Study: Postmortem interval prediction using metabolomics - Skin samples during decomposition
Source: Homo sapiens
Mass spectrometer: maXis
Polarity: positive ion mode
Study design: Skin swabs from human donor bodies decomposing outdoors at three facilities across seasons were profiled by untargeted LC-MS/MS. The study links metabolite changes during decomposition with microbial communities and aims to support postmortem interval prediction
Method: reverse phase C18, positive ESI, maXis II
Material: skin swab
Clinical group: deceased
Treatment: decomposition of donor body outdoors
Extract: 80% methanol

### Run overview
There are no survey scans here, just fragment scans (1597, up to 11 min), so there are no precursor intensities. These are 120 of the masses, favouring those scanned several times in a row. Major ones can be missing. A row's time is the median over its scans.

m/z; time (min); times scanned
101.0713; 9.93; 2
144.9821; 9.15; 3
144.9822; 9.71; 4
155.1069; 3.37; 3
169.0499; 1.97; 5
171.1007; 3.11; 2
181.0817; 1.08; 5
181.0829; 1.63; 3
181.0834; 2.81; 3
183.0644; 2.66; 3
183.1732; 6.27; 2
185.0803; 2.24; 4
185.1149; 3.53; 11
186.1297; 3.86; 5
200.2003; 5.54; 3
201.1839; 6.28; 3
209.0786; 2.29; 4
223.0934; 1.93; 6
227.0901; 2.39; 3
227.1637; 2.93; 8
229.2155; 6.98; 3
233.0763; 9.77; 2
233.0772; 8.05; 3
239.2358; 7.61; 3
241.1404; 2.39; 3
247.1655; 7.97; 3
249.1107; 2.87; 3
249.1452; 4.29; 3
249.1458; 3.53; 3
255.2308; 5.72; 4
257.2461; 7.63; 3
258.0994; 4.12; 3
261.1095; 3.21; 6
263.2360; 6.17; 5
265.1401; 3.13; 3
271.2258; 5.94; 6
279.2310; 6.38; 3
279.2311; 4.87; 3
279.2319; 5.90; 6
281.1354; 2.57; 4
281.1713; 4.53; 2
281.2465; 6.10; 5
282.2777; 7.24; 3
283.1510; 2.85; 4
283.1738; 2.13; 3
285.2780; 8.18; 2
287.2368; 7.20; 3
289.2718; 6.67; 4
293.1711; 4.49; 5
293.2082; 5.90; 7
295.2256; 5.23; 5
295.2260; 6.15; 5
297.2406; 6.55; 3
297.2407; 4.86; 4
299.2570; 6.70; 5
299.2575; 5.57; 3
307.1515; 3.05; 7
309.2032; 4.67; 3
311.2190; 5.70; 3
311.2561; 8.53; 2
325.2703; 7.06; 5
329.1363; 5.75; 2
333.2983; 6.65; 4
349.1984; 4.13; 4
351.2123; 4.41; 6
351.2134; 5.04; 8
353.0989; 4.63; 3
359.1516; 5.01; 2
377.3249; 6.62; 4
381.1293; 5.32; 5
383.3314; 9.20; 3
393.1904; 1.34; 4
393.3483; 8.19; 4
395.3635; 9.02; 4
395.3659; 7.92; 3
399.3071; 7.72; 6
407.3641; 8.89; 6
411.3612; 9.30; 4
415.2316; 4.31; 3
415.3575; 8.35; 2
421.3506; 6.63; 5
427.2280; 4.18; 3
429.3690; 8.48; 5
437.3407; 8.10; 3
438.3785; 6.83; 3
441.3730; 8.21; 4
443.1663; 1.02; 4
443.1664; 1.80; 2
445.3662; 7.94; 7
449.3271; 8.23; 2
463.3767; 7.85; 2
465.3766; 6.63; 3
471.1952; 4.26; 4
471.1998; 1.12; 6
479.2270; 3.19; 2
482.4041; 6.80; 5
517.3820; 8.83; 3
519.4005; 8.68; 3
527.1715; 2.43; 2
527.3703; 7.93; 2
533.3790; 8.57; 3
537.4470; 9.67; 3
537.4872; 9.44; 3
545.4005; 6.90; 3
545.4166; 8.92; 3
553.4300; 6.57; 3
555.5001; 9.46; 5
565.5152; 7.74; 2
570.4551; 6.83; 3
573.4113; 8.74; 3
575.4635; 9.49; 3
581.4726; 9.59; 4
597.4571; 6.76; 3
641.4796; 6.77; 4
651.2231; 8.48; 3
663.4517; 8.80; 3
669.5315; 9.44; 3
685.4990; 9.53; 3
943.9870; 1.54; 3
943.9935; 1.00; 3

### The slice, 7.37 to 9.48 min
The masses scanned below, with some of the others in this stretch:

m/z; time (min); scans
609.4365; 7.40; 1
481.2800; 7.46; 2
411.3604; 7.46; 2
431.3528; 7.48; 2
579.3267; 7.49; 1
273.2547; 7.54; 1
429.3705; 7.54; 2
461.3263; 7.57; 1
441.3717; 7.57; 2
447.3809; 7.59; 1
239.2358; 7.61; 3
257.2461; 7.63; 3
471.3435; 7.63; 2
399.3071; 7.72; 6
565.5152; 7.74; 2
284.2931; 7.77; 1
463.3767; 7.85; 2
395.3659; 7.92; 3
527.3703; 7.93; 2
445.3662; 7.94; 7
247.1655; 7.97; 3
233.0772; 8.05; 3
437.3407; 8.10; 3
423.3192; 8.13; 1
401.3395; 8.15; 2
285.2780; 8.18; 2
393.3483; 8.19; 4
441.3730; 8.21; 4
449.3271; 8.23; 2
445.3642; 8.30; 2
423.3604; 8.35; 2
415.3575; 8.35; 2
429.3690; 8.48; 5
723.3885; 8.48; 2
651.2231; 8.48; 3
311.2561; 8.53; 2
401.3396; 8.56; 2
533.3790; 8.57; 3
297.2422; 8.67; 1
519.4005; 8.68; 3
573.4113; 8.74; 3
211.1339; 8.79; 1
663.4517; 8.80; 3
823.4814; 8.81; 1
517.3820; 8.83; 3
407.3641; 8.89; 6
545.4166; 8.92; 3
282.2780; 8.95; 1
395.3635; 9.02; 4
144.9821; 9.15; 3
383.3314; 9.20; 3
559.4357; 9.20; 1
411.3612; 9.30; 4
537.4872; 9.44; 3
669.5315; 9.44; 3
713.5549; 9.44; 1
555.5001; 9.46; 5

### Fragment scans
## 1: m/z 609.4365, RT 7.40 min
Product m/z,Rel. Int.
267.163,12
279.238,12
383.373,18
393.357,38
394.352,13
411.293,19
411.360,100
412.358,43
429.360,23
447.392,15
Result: Tentative composition C35H61O8+. A better scan would help confirm this.
Assigned peaks:
411.293: C20H43O8+
411.360: C29H47O+
429.360: C25H49O5+

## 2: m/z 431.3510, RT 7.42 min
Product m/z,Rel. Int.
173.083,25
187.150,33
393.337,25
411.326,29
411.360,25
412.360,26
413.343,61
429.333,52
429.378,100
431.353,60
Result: Tentative composition C28H47O3+.

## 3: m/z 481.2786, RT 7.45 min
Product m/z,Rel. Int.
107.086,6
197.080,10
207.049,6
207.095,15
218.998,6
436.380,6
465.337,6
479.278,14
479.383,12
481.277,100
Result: Tentative composition C24H42NaO8+. This ion alone may not settle the call.

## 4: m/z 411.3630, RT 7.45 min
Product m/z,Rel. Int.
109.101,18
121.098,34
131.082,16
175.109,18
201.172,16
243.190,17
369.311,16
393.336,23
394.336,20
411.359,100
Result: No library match. No formula scored well. Mass differences fit NH3 to 394.336.

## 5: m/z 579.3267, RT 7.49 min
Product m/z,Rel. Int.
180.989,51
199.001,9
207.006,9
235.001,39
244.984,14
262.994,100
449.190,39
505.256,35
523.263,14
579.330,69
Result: Tentative composition C28H52O10P+.
Assigned peaks:
180.989: C4H6O6P+
244.984: C8H6O7P+
262.994: C8H8O8P+
449.190: C20H34O9P+
505.256: C24H42O9P+
523.263: C24H44O10P+
579.330: C28H52O10P+ precursor

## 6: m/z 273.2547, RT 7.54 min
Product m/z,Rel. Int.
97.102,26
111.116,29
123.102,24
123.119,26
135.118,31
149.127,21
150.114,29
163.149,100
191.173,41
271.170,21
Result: Tentative composition C20H33+.
Assigned peaks:
97.102: C7H13+
111.116: C8H15+
123.119: C9H15+
135.118: C10H15+
163.149: C12H19+

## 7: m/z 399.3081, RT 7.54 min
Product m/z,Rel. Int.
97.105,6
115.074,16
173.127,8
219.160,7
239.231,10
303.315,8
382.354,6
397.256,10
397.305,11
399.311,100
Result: Tentative composition C23H43O5+. A better scan would help confirm this.

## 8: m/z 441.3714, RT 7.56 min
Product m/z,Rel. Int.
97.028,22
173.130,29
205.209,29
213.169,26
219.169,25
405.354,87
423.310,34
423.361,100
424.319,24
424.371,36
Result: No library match. Formula candidates: C30H49O2+ 0.87. If C30H49O2+: fragments: 423.361 C30H47O+, 405.354 C30H45+, 97.028 C5H5O2+. Mass differences fit H2O to 423.361, 2 H2O to 405.354.

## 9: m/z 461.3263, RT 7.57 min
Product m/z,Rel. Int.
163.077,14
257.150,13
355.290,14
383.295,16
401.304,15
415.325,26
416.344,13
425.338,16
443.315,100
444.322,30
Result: Tentative composition C28H45O5+.
Assigned peaks:
163.077: C10H11O2+
383.295: C26H39O2+
401.304: C26H41O3+
415.325: C27H43O3+
443.315: C28H43O4+

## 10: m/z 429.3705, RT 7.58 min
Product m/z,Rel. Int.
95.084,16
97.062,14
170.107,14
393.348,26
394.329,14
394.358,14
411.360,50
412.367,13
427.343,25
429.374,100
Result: Tentative composition C29H49O2+.

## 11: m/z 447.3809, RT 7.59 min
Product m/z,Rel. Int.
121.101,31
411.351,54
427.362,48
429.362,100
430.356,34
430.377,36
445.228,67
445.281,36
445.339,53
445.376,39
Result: Tentative composition C29H51O3+. A better scan would help confirm this. Much of the strong signal is not assigned to this ion.

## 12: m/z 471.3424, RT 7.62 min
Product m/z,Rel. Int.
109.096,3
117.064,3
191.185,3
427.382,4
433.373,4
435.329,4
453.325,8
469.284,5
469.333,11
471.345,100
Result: Tentative composition C30H47O4+. A better scan would help confirm this.

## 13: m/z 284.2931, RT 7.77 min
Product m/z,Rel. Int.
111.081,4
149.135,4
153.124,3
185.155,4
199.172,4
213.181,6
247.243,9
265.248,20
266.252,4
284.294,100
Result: Tentative composition C18H38NO+.

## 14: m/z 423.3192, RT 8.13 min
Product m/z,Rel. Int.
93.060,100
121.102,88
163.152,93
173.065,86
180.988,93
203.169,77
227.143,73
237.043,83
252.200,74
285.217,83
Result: Tentative composition C27H44NaO2+. This ion alone may not settle the call.

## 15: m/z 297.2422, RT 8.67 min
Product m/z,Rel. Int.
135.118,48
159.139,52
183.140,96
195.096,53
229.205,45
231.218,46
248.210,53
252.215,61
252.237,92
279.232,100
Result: Ion C18H33O3+, likely [M+H]+ of C18H32O3; structure open. Much of the strong signal is not assigned to this ion.

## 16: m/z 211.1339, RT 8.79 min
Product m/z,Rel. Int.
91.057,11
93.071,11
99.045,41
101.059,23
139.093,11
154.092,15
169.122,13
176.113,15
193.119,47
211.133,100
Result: The ion is C12H19O3+. A better scan would help confirm this.

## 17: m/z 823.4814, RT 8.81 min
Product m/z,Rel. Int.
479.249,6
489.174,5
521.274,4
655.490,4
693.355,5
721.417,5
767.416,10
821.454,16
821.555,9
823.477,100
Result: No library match. No formula scored well. Mass differences fit C4H8 to 767.416.

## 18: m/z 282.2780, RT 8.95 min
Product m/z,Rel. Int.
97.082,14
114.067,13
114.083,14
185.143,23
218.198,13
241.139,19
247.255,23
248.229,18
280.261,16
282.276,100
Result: Tentative composition C18H36NO+. A better scan would help confirm this.

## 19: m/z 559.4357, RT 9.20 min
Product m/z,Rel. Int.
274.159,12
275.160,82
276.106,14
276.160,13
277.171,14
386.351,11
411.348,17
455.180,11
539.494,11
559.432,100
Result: Tentative composition C35H59O5+. A better scan would help confirm this. Much of the strong signal is not assigned to this ion.

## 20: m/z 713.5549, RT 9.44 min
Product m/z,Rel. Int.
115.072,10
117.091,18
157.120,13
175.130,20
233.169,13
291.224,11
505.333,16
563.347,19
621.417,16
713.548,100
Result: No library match. No formula scored well.

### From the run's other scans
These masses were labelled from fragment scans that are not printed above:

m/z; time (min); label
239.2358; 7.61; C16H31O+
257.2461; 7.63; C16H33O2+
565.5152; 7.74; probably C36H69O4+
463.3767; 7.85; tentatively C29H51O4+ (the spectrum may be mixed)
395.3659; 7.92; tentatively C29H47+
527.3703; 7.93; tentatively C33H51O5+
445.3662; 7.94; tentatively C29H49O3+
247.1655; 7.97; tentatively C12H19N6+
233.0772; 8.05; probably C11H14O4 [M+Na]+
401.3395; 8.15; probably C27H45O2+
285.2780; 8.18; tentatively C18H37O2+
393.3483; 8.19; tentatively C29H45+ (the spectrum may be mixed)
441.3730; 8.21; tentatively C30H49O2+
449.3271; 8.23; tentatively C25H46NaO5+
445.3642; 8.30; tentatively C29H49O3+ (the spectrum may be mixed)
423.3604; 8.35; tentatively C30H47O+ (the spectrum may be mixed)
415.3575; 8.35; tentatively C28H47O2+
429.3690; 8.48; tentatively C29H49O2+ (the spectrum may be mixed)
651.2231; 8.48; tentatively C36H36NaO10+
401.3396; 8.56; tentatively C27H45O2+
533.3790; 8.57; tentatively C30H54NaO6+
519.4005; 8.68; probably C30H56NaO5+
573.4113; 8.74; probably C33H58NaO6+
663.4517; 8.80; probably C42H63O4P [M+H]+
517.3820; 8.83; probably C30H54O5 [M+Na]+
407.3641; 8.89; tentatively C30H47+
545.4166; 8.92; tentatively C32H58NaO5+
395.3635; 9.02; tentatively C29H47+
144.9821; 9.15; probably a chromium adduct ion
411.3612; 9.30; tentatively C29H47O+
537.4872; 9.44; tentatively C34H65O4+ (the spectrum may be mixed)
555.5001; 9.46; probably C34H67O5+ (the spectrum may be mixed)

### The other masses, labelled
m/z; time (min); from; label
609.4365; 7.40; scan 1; tentatively C35H61O8+
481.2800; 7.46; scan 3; tentatively C24H42NaO8+
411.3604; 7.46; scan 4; no label
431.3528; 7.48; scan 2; tentatively C28H47O3+
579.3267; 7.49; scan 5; tentatively C28H52O10P+
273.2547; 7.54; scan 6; tentatively C20H33+
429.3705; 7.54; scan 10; tentatively C29H49O2+
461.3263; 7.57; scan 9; tentatively C28H45O5+
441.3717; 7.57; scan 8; no label
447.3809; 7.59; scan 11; tentatively C29H51O3+ (the spectrum may be mixed)
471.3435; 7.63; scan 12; tentatively C30H47O4+
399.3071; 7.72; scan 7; tentatively C23H43O5+
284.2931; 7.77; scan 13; tentatively C18H38NO+
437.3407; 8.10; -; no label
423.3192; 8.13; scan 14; tentatively C27H44NaO2+
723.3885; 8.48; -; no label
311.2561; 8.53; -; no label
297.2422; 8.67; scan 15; probably C18H32O3 [M+H]+ (the spectrum may be mixed)
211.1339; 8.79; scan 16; probably C12H19O3+
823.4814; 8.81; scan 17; no label
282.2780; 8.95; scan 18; tentatively C18H36NO+
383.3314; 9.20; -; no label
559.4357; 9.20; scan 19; tentatively C35H59O5+ (the spectrum may be mixed)
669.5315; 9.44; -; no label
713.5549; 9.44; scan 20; no label